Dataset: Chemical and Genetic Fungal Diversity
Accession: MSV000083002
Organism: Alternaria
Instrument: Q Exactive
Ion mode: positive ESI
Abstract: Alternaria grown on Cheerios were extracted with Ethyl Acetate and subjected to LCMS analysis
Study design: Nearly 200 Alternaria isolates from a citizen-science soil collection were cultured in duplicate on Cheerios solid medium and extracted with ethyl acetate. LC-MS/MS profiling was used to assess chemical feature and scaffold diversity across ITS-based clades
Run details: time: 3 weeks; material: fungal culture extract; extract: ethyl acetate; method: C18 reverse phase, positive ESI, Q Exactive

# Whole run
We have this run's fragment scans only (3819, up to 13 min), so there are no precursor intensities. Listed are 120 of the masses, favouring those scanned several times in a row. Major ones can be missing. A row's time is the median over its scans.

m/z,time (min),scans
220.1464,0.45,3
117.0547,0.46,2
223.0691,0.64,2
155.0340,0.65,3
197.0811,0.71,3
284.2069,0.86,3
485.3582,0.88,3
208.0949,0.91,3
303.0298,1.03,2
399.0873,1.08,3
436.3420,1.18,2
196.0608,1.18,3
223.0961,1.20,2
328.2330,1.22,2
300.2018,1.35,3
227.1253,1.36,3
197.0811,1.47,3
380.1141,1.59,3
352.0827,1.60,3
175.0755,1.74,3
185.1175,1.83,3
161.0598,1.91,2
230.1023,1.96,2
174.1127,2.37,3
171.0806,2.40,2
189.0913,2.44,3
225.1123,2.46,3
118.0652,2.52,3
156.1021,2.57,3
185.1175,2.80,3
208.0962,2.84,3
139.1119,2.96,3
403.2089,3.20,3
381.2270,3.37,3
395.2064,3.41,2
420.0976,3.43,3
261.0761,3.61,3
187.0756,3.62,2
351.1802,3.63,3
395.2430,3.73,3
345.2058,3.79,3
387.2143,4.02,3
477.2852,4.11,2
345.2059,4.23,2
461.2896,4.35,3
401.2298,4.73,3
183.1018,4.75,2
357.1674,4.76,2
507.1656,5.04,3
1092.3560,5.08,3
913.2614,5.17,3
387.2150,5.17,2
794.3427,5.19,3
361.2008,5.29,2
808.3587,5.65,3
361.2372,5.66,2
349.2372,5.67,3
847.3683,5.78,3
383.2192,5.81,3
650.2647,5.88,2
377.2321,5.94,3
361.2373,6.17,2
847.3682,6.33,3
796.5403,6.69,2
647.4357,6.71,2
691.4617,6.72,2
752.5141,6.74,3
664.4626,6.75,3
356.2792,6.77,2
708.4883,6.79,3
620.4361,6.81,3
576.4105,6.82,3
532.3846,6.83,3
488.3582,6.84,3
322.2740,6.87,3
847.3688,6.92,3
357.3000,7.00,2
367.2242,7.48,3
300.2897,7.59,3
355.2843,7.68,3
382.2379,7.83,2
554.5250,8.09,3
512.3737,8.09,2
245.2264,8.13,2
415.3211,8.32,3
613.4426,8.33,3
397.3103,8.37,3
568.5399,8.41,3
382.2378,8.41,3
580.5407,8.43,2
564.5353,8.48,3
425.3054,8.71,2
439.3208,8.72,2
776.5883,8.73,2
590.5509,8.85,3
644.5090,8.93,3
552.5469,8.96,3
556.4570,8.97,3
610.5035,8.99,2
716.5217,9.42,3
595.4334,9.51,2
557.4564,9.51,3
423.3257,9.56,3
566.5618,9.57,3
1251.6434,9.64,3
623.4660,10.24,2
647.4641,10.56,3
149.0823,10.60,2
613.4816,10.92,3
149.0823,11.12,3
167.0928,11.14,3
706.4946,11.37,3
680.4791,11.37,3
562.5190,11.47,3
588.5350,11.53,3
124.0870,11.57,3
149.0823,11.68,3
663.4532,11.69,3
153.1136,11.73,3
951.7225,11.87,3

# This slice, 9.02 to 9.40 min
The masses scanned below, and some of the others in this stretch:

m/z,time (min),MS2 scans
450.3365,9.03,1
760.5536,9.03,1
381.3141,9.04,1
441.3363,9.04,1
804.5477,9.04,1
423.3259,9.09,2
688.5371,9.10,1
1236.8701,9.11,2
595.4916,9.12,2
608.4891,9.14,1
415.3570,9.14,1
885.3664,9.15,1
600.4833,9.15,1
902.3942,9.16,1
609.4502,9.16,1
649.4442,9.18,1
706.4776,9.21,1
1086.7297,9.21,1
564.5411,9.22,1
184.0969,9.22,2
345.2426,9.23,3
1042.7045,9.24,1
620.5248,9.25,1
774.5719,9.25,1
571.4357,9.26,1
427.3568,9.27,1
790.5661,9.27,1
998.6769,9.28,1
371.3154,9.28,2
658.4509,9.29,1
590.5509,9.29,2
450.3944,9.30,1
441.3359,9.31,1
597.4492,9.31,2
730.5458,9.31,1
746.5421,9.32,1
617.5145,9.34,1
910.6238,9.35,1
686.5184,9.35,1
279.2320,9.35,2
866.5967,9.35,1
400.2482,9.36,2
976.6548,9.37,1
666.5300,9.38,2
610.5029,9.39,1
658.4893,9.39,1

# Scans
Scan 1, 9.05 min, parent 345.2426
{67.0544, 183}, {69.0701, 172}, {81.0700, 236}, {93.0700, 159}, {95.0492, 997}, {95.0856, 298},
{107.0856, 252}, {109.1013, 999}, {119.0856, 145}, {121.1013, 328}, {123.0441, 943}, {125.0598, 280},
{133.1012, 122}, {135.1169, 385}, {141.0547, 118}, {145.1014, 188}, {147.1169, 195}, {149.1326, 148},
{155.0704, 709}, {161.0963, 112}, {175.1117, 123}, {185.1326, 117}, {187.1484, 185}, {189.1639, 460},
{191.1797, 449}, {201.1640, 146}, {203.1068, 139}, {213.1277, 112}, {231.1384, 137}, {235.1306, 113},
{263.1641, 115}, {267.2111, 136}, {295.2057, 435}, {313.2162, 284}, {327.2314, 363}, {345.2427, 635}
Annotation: The ion is C22H33O3+. Estimated probability 1.00. Likely class: Prenol lipids.
Peak assignments:
m/z 67.0544 C5H7+
m/z 69.0701 C5H9+
m/z 81.0700 C6H9+
m/z 93.0700 C7H9+
m/z 95.0492 C6H7O+
m/z 95.0856 C7H11+
m/z 107.0856 C8H11+
m/z 109.1013 C8H13+
m/z 119.0856 C9H11+
m/z 123.0441 C7H7O2+
m/z 125.0598 C7H9O2+
m/z 133.1012 C10H13+
m/z 135.1169 C10H15+
m/z 141.0547 C7H9O3+
m/z 145.1014 C11H13+
m/z 147.1169 C11H15+
m/z 149.1326 C11H17+
m/z 155.0704 C8H11O3+
m/z 161.0963 C11H13O+
m/z 175.1117 C12H15O+
m/z 185.1326 C14H17+
m/z 187.1484 C14H19+
m/z 189.1639 C14H21+
m/z 191.1797 C14H23+
m/z 201.1640 C15H21+
m/z 203.1068 C13H15O2+
m/z 213.1277 C15H17O+
m/z 231.1384 C15H19O2+
m/z 263.1641 C16H23O3+ loss of C6H10
m/z 267.2111 C20H27+ loss of C2H6O3
m/z 295.2057 C21H27O+
m/z 313.2162 C21H29O2+ loss of CH4O
m/z 327.2314 C22H31O2+ loss of H2O
m/z 345.2427 precursor

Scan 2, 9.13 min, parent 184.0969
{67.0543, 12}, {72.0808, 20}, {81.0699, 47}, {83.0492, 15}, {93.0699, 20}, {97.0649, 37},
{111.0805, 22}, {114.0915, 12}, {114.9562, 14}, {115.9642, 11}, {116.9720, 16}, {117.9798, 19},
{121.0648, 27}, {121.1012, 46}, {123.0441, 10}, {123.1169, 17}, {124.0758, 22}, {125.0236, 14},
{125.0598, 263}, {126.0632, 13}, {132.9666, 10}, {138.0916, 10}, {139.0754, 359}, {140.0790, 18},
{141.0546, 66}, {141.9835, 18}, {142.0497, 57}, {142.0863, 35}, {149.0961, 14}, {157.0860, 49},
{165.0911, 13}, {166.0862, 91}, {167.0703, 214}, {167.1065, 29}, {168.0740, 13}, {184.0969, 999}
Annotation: Ion C9H14NO3+, likely [M+H]+ of C9H13NO3; structure open. Estimated probability 0.91.
Peak assignments:
m/z 72.0808 C4H10N+
m/z 81.0699 C6H9+
m/z 83.0492 C5H7O+
m/z 93.0699 C7H9+ loss of C2H5NO3
m/z 97.0649 C6H9O+ loss of C3H5NO2
m/z 111.0805 C7H11O+ loss of C2H3NO2
m/z 121.0648 C8H9O+ loss of CH5NO2
m/z 124.0758 C7H10NO+ loss of C2H4O2
m/z 125.0598 C7H9O2+ loss of C2H5NO
m/z 139.0754 C8H11O2+ loss of CH3NO
m/z 141.0546 C7H9O3+ loss of C2H5N
m/z 142.0497 C6H8NO3+ loss of C3H6
m/z 142.0863 C7H12NO2+ loss of C2H2O
m/z 157.0860 C8H13O3+ loss of HCN
m/z 166.0862 C9H12NO2+ loss of H2O
m/z 167.0703 C9H11O3+ loss of NH3
m/z 184.0969 precursor
Structure candidates for C9H13NO3 [M+H]+, most likely first:
3-Aipta, CC(=O)C1=C(O)C(C(C)C)NC1=O (15%)
other (85%)

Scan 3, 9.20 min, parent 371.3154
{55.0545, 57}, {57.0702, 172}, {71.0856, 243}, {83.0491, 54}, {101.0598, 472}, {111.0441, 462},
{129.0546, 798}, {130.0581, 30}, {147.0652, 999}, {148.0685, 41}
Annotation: Level 2: Di(2-ethylhexyl) adipate | C22H42O4 | [M+H]+ | CCCCC(CC)COC(=O)CCCCC(=O)OCC(CC)CCCC. (Lipids and lipid-like molecules > Fatty Acyls).
Peak assignments:
m/z 55.0545 C4H7+
m/z 57.0702 C4H9+ (*CCCC)
m/z 71.0856 C5H11+
m/z 101.0598 C5H9O2+
m/z 111.0441 C6H7O2+
m/z 129.0546 C6H9O3+
m/z 147.0652 C6H11O4+

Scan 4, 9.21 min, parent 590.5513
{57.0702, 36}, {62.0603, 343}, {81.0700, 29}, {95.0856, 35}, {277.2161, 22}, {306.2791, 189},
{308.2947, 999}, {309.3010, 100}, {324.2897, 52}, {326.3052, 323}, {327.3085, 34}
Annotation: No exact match. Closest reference: Cer 36:2;O2 ([M+H-H2O]+ 546.5245), shifted by +44.0262 (+C2H4O). (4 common, 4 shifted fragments) That gives C38H72NO3+. The link is tentative.
Peak assignments:
m/z 81.0700 C6H9+
m/z 95.0856 C7H11+
m/z 308.2947 C20H38NO+
m/z 326.3052 C20H40NO2+

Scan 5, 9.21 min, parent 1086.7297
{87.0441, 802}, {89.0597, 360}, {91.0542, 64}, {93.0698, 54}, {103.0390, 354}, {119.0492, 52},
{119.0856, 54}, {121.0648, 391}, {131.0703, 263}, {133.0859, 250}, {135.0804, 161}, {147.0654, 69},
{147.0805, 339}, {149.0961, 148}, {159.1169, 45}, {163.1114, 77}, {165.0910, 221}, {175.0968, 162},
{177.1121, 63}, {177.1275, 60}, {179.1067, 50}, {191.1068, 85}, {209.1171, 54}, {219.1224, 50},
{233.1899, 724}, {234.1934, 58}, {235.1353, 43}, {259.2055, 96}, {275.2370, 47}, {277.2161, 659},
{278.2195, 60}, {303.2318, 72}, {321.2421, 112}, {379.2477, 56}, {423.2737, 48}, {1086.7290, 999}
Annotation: Small ions: 163.1114 C11H15O+, 159.1169 C12H15+, 149.0961 C10H13O+, 147.0654 C6H11O4+, 135.0804 C9H11O+, 133.0859 C6H13O3+, 131.0703 C6H11O3+, 121.0648 C8H9O+, 119.0856 C9H11+, 103.0390 C4H7O3+, 93.0698 C7H9+, 91.0542 C7H7+, 89.0597 C4H9O2+, 87.0441 C4H7O2+. Possible markers: 133.0859 (polyethylene glycol unit), 89.0597 (polyethylene glycol unit).

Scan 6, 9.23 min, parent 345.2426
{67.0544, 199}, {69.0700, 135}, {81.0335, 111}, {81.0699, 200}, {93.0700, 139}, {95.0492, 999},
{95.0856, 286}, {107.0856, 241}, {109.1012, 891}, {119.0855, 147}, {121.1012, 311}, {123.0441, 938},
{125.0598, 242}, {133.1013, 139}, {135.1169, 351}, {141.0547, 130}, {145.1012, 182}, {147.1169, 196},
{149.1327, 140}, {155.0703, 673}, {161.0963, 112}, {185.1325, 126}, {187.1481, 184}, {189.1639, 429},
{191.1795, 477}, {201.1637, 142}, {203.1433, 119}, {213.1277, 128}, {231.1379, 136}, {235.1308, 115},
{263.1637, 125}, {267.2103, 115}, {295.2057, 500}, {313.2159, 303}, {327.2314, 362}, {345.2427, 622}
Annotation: The ion is C22H33O3+. Estimated probability 1.00. Likely class: Prenol lipids.
Peak assignments:
m/z 67.0544 C5H7+
m/z 69.0700 C5H9+
m/z 81.0335 C5H5O+
m/z 81.0699 C6H9+
m/z 93.0700 C7H9+
m/z 95.0492 C6H7O+
m/z 95.0856 C7H11+
m/z 107.0856 C8H11+
m/z 109.1012 C8H13+
m/z 119.0855 C9H11+
m/z 123.0441 C7H7O2+
m/z 125.0598 C7H9O2+
m/z 133.1013 C10H13+
m/z 135.1169 C10H15+
m/z 141.0547 C7H9O3+
m/z 145.1012 C11H13+
m/z 147.1169 C11H15+
m/z 149.1327 C11H17+
m/z 155.0703 C8H11O3+
m/z 161.0963 C11H13O+
m/z 185.1325 C14H17+
m/z 187.1481 C14H19+
m/z 189.1639 C14H21+
m/z 191.1795 C14H23+
m/z 201.1637 C15H21+
m/z 203.1433 C14H19O+
m/z 213.1277 C15H17O+
m/z 231.1379 C15H19O2+
m/z 263.1637 C16H23O3+ loss of C6H10
m/z 267.2103 C20H27+ loss of C2H6O3
m/z 295.2057 C21H27O+
m/z 313.2159 C21H29O2+ loss of CH4O
m/z 327.2314 C22H31O2+ loss of H2O
m/z 345.2427 precursor

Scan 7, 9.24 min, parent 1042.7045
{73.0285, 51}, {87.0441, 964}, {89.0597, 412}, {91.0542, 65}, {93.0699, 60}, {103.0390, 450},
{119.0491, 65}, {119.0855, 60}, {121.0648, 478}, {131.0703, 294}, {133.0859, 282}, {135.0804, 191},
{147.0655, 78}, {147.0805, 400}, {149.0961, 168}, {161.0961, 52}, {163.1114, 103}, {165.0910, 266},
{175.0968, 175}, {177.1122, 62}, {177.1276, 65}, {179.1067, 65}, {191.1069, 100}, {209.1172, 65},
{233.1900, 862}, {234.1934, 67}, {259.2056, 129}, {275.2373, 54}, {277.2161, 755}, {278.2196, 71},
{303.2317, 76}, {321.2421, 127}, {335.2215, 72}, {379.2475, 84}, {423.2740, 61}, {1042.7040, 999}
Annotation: Small ions: 163.1114 C11H15O+, 149.0961 C10H13O+, 147.0655 C6H11O4+, 135.0804 C9H11O+, 133.0859 C6H13O3+, 131.0703 C6H11O3+, 121.0648 C8H9O+, 119.0855 C9H11+, 103.0390 C4H7O3+, 93.0699 C7H9+, 91.0542 C7H7+, 89.0597 C4H9O2+, 87.0441 C4H7O2+, 73.0285 C3H5O2+. Possible markers: 133.0859 (polyethylene glycol unit), 89.0597 (polyethylene glycol unit).

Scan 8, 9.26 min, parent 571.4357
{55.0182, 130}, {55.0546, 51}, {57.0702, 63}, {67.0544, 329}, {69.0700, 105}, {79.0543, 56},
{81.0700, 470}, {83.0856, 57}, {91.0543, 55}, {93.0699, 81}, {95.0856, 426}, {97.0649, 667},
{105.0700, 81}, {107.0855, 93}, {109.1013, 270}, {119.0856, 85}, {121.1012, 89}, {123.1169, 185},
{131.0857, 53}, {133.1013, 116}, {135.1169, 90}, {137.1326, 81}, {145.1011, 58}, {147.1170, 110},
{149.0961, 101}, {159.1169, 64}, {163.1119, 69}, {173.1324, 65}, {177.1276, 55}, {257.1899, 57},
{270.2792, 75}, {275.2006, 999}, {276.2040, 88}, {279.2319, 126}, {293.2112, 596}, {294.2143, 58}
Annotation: Ion formula probably C36H59O5+. This ion alone may not settle the call. Estimated probability 0.74.
Peak assignments:
m/z 55.0182 C3H3O+
m/z 55.0546 C4H7+
m/z 57.0702 C4H9+
m/z 67.0544 C5H7+
m/z 69.0700 C5H9+
m/z 79.0543 C6H7+
m/z 81.0700 C6H9+
m/z 83.0856 C6H11+
m/z 91.0543 C7H7+
m/z 93.0699 C7H9+
m/z 95.0856 C7H11+
m/z 97.0649 C6H9O+
m/z 105.0700 C8H9+
m/z 107.0855 C8H11+
m/z 109.1013 C8H13+
m/z 119.0856 C9H11+
m/z 123.1169 C9H15+
m/z 131.0857 C10H11+
m/z 133.1013 C10H13+
m/z 135.1169 C10H15+
m/z 137.1326 C10H17+
m/z 145.1011 C11H13+
m/z 147.1170 C11H15+
m/z 149.0961 C10H13O+
m/z 159.1169 C12H15+
m/z 163.1119 C11H15O+
m/z 173.1324 C13H17+
m/z 177.1276 C12H17O+
m/z 257.1899 C18H25O+
m/z 275.2006 C18H27O2+
m/z 279.2319 C18H31O2+
m/z 293.2112 C18H29O3+

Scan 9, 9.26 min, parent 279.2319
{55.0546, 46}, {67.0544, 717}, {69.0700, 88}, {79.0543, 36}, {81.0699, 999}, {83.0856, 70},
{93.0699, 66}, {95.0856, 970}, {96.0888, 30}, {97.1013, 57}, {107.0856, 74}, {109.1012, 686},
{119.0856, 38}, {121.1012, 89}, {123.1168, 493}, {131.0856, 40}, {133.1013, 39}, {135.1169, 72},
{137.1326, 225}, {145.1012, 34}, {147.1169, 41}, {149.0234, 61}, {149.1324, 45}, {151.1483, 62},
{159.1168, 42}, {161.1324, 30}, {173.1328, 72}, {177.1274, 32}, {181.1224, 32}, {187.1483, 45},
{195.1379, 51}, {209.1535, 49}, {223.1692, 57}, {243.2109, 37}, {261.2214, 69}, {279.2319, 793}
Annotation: The ion is C18H31O2+. Estimated probability 1.00. Likely class: Fatty Acyls.
Peak assignments:
m/z 55.0546 C4H7+
m/z 67.0544 C5H7+
m/z 69.0700 C5H9+
m/z 81.0699 C6H9+
m/z 83.0856 C6H11+
m/z 93.0699 C7H9+
m/z 95.0856 C7H11+
m/z 97.1013 C7H13+
m/z 107.0856 C8H11+
m/z 109.1012 C8H13+
m/z 123.1168 C9H15+
m/z 131.0856 C10H11+
m/z 135.1169 C10H15+
m/z 137.1326 C10H17+
m/z 147.1169 C11H15+
m/z 149.1324 C11H17+
m/z 151.1483 C11H19+
m/z 195.1379 C12H19O2+ loss of C6H12
m/z 209.1535 C13H21O2+ loss of C5H10
m/z 223.1692 C14H23O2+ loss of C4H8
m/z 261.2214 C18H29O+ loss of H2O
m/z 279.2319 precursor

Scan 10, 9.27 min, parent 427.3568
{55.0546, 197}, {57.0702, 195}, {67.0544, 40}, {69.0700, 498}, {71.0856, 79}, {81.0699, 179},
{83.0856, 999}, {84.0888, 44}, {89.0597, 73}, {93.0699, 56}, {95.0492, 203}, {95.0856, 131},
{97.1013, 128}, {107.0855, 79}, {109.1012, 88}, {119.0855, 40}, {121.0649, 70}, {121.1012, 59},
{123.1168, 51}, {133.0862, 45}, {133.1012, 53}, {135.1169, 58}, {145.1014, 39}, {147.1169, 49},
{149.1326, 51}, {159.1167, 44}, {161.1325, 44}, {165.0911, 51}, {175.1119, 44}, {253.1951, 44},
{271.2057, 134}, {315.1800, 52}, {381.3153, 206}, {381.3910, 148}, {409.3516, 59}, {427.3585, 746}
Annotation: Ion C29H47O2+, likely [M+H]+ of C29H46O2; structure open. Estimated probability 0.93. Likely class: Steroids and steroid derivatives.
Peak assignments:
m/z 55.0546 C4H7+
m/z 57.0702 C4H9+
m/z 67.0544 C5H7+
m/z 69.0700 C5H9+
m/z 71.0856 C5H11+
m/z 81.0699 C6H9+
m/z 83.0856 C6H11+
m/z 93.0699 C7H9+
m/z 95.0492 C6H7O+
m/z 95.0856 C7H11+
m/z 97.1013 C7H13+
m/z 107.0855 C8H11+
m/z 109.1012 C8H13+
m/z 119.0855 C9H11+
m/z 121.0649 C8H9O+
m/z 123.1168 C9H15+
m/z 133.1012 C10H13+
m/z 135.1169 C10H15+
m/z 147.1169 C11H15+
m/z 149.1326 C11H17+
m/z 159.1167 C12H15+
m/z 161.1325 C12H17+
m/z 165.0911 C10H13O2+
m/z 175.1119 C12H15O+
m/z 253.1951 C19H25+
m/z 271.2057 C19H27O+
m/z 381.3153 C27H41O+ loss of C2H6O
m/z 427.3585 precursor
Structure candidates for C29H46O2 [M+H]+, most likely first:
6-Hydroxystigmasta-4,22-dien-3-one, CCC(C=CC(C)C1CCC2C3CC(O)C4=CC(=O)CCC4(C)C3CCC12C)C(C)C (10%)
7-Oxostigmasterol, CCC(C=CC(C)C1CCC2C3C(=O)C=C4CC(O)CCC4(C)C3CCC12C)C(C)C (10%)
CCC(C=CC(C)C1CCC2C3CC(=O)C4CC5OC5CC4(C)C3CCC12C)C(C)C (7%)
CCC(C=CC(C)C1CCC2C3CC=C4CC(O)CC(=O)C4(C)C3CCC12C)C(C)C (4%)
other (69%)

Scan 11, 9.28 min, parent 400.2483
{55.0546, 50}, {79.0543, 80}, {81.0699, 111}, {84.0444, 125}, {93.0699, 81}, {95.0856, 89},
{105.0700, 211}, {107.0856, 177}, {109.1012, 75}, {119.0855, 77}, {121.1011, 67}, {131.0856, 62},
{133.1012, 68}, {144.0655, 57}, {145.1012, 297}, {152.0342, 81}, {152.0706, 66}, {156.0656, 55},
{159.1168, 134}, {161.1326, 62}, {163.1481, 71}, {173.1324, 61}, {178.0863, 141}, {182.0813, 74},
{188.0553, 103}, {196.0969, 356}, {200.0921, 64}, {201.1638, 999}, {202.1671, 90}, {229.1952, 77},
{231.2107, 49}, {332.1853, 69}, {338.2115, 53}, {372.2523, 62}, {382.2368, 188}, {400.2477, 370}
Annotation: Level 3: C24H33NO4 | [M+H]+ | Altersetin or isomer | CC=CC=CC1C=CC2CC(C)CCC2C1(C)C(O)=C1C(=O)C(C(C)O)N=C1O The isomer CC=CC=CC1C=CC2CC(C)CCC2C1(C)C(=O)c1c(O)[nH]c(C(C)O)c1O fits about as well. Belongs to Organoheterocyclic compounds / Pyrrolines.
Peak assignments:
m/z 79.0543 C6H7+
m/z 81.0699 C6H9+
m/z 84.0444 C4H6NO+
m/z 93.0699 C7H9+
m/z 95.0856 C7H11+
m/z 105.0700 C8H9+
m/z 107.0856 C8H11+
m/z 109.1012 C8H13+
m/z 119.0855 C9H11+
m/z 131.0856 C10H11+
m/z 133.1012 C10H13+
m/z 145.1012 C11H13+
m/z 152.0342 C7H6NO3+
m/z 152.0706 C8H10NO2+
m/z 156.0656 C7H10NO3+
m/z 159.1168 C12H15+
m/z 161.1326 C12H17+
m/z 163.1481 C12H19+
m/z 173.1324 C13H17+
m/z 178.0863 C10H12NO2+
m/z 182.0813 C9H12NO3+
m/z 196.0969 C10H14NO3+
m/z 201.1638 C15H21+
m/z 332.1853 C19H26NO4+ loss of C5H8
m/z 338.2115 C22H28NO2+ loss of C2H6O2
m/z 382.2368 C24H32NO3+ loss of H2O
m/z 400.2477 precursor

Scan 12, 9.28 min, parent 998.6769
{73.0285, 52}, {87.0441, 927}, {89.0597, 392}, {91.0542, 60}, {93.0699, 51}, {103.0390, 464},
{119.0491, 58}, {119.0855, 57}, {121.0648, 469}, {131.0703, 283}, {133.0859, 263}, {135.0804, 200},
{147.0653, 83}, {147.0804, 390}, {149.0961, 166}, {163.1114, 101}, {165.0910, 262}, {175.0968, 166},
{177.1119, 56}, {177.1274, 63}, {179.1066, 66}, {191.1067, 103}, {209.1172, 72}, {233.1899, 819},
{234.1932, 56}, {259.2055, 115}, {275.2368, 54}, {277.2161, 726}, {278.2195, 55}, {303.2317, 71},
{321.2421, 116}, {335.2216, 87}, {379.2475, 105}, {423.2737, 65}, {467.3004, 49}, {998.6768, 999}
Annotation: Small ions: 163.1114 C11H15O+, 149.0961 C10H13O+, 147.0653 C6H11O4+, 135.0804 C9H11O+, 133.0859 C6H13O3+, 131.0703 C6H11O3+, 121.0648 C8H9O+, 119.0855 C9H11+, 103.0390 C4H7O3+, 93.0699 C7H9+, 91.0542 C7H7+, 89.0597 C4H9O2+, 87.0441 C4H7O2+, 73.0285 C3H5O2+. Possible markers: 133.0859 (polyethylene glycol unit), 89.0597 (polyethylene glycol unit).

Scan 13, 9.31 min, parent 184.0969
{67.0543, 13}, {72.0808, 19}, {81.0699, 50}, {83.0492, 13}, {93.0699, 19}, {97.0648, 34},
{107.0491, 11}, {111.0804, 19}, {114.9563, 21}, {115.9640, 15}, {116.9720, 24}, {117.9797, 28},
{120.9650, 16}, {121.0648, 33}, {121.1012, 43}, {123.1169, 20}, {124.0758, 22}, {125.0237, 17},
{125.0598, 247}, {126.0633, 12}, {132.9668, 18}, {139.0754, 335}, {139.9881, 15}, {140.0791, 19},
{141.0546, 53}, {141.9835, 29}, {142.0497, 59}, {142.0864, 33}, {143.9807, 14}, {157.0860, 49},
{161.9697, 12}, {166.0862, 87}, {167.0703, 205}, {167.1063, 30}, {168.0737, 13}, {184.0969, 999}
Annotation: The ion is C9H14NO3+. Estimated probability 0.99.
Peak assignments:
m/z 72.0808 C4H10N+
m/z 81.0699 C6H9+
m/z 93.0699 C7H9+ loss of C2H5NO3
m/z 97.0648 C6H9O+ loss of C3H5NO2
m/z 111.0804 C7H11O+ loss of C2H3NO2
m/z 121.0648 C8H9O+ loss of CH5NO2
m/z 124.0758 C7H10NO+ loss of C2H4O2
m/z 125.0237 C6H5O3+ loss of C3H9N
m/z 125.0598 C7H9O2+ loss of C2H5NO
m/z 139.0754 C8H11O2+ loss of CH3NO
m/z 141.0546 C7H9O3+ loss of C2H5N
m/z 142.0497 C6H8NO3+ loss of C3H6
m/z 142.0864 C7H12NO2+ loss of C2H2O
m/z 157.0860 C8H13O3+ loss of HCN
m/z 166.0862 C9H12NO2+ loss of H2O
m/z 167.0703 C9H11O3+ loss of NH3
m/z 184.0969 precursor

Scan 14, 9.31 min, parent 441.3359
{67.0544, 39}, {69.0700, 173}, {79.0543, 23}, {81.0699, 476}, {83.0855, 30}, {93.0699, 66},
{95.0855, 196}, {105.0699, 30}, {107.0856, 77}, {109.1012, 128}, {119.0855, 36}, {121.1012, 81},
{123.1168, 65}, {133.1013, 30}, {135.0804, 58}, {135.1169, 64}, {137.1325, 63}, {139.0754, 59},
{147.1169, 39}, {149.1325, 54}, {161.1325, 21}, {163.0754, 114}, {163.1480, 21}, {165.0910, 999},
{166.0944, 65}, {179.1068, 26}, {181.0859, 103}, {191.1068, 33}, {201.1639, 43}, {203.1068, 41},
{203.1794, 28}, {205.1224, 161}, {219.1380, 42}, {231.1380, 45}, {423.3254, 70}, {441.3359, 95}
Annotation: Ion C29H45O3+, likely [M+H]+ of C29H44O3; structure open. Estimated probability 0.81. Likely class: Prenol lipids.
Peak assignments:
m/z 69.0700 C5H9+
m/z 81.0699 C6H9+
m/z 93.0699 C7H9+
m/z 95.0855 C7H11+
m/z 107.0856 C8H11+
m/z 109.1012 C8H13+
m/z 123.1168 C9H15+
m/z 135.0804 C9H11O+
m/z 135.1169 C10H15+
m/z 137.1325 C10H17+
m/z 139.0754 C8H11O2+
m/z 149.1325 C11H17+
m/z 163.0754 C10H11O2+
m/z 165.0910 C10H13O2+
m/z 181.0859 C10H13O3+
m/z 201.1639 C15H21+
m/z 203.1068 C13H15O2+
m/z 205.1224 C13H17O2+
m/z 219.1380 C14H19O2+
m/z 231.1380 C15H19O2+
m/z 423.3254 C29H43O2+ loss of H2O
m/z 441.3359 precursor
Structure candidates for C29H44O3 [M+H]+, most likely first:
Vatiquinone, CC(C)=CCCC(C)=CCCC(C)=CCCC(C)(O)CCC1=C(C)C(=O)C(C)=C(C)C1=O (41%)
13'-hydroxy-alpha-tocotrienol, CC(=CCCC(C)=CCCC(C)=CCCC1(C)CCc2c(C)c(O)c(C)c(C)c2O1)CO (13%)
CC(C)=CCCC(C)=CCCC(C)=CCCC1(C)CCc2c(CO)c(O)c(C)c(C)c2O1 (6%)
other (40%)

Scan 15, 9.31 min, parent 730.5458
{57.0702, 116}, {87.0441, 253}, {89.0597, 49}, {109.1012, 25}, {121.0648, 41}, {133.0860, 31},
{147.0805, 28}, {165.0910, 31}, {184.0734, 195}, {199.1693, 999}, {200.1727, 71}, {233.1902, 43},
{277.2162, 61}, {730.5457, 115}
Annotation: Candidate ion formulas, none certain: C40H76NO10+, score 0.76. Under C40H76NO10+: peaks explained: 277.2162 C18H29O2+, 233.1902 C16H25O+, 199.1693 C12H23O2+, 121.0648 C8H9O+, 87.0441 C4H7O2+, 57.0702 C4H9+.

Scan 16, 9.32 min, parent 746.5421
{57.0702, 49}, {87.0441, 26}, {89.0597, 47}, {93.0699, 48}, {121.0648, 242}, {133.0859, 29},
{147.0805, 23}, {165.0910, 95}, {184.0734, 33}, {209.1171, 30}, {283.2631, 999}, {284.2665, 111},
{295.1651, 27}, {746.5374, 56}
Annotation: Ion formula probably C40H76NO11+. Estimated probability 0.57.
Peak assignments:
m/z 57.0702 C4H9+
m/z 93.0699 C7H9+
m/z 121.0648 C8H9O+
m/z 165.0910 C10H13O2+
m/z 283.2631 C18H35O2+
m/z 746.5374 precursor

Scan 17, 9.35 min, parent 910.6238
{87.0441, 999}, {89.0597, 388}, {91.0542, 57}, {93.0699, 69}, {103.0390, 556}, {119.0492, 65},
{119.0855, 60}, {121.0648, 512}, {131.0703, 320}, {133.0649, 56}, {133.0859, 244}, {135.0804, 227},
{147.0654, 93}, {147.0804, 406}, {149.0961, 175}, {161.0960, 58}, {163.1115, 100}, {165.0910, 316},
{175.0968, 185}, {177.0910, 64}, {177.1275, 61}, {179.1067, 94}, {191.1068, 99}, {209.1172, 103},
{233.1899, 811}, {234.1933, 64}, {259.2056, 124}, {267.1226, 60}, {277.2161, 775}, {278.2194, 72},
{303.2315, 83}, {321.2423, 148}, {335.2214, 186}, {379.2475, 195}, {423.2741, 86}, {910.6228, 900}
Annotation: Small ions: 163.1115 C11H15O+, 149.0961 C10H13O+, 147.0654 C6H11O4+, 135.0804 C9H11O+, 133.0859 C6H13O3+, 131.0703 C6H11O3+, 121.0648 C8H9O+, 119.0855 C9H11+, 103.0390 C4H7O3+, 93.0699 C7H9+, 91.0542 C7H7+, 89.0597 C4H9O2+, 87.0441 C4H7O2+. Possible markers: 133.0859 (polyethylene glycol unit), 89.0597 (polyethylene glycol unit).

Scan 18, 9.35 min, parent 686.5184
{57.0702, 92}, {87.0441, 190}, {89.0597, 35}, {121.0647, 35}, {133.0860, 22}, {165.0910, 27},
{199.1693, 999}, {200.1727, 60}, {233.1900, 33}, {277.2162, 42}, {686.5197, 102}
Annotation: Small ions: 87.0441 C4H7O2+, 57.0702 C4H9+. Candidate ion formulas, none certain: C38H72NO9+, score 0.30.

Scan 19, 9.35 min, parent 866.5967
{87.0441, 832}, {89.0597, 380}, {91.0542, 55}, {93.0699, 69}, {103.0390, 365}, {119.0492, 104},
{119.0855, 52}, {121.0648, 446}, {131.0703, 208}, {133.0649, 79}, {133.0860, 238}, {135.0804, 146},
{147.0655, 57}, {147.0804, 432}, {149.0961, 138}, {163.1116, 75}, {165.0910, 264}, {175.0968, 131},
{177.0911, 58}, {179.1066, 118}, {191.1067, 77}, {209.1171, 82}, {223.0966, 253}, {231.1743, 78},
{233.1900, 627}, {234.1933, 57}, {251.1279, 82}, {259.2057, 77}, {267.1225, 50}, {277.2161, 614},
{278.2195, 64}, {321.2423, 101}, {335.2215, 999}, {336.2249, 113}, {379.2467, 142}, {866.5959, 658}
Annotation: Small ions: 163.1116 C11H15O+, 149.0961 C10H13O+, 147.0655 C6H11O4+, 135.0804 C9H11O+, 133.0860 C6H13O3+, 131.0703 C6H11O3+, 121.0648 C8H9O+, 119.0855 C9H11+, 103.0390 C4H7O3+, 93.0699 C7H9+, 91.0542 C7H7+, 89.0597 C4H9O2+, 87.0441 C4H7O2+. Possible markers: 133.0860 (polyethylene glycol unit), 89.0597 (polyethylene glycol unit).

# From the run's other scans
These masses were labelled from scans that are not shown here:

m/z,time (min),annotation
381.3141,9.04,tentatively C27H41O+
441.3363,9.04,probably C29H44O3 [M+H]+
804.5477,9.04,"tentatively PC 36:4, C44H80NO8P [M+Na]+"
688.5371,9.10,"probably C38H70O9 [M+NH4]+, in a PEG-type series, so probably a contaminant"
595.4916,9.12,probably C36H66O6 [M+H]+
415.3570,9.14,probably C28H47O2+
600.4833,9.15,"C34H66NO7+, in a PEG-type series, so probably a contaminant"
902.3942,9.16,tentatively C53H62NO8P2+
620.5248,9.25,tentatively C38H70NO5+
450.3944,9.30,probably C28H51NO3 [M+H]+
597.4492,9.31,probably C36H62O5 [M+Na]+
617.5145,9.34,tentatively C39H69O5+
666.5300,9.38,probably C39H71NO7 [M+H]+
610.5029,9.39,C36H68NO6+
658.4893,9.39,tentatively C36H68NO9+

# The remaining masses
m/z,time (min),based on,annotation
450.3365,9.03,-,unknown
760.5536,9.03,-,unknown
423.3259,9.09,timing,probably [M+H-H2O]+ of the molecule that gives 441.3363 (C29H44O3)
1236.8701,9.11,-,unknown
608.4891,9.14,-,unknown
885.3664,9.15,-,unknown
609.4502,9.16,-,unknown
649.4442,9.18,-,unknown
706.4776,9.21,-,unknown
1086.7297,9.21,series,"probably a PEG-type polymer or detergent, one of a series with steps of C2H4O"
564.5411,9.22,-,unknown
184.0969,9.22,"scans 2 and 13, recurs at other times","probably C9H13NO3 [M+H]+ (perhaps background, or a peak's tail)"
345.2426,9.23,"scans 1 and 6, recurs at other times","C22H33O3+ (perhaps background, or a peak's tail)"
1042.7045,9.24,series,"probably a PEG-type polymer or detergent, one of a series with steps of C2H4O"
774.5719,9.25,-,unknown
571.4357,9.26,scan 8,tentatively C36H59O5+
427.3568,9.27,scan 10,probably C29H46O2 [M+H]+
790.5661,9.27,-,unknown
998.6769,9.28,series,"probably a PEG-type polymer or detergent, one of a series with steps of C2H4O"
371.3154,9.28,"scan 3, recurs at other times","putatively Di(2-ethylhexyl) adipate, C22H42O4 [M+H]+, usually a lab contaminant (perhaps background, or a peak's tail)"
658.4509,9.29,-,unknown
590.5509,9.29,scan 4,C38H72NO3+
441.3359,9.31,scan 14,probably C29H44O3 [M+H]+
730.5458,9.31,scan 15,unknown
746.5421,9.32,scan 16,tentatively C40H76NO11+
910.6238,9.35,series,"probably a PEG-type polymer or detergent, one of a series with steps of C2H4O"
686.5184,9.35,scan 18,unknown
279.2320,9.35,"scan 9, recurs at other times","C18H31O2+ (perhaps background, or a peak's tail)"
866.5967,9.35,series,"probably a PEG-type polymer or detergent, one of a series with steps of C2H4O"
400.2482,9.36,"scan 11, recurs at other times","tentatively Altersetin or an isomer, C24H33NO4 [M+H]+ (perhaps background, or a peak's tail)"
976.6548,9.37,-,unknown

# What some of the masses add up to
- At 9.04 min, 2 masses probably come from one molecule, C29H44O3: 441.3363 [M+H]+ and 423.3259 [M+H-H2O]+.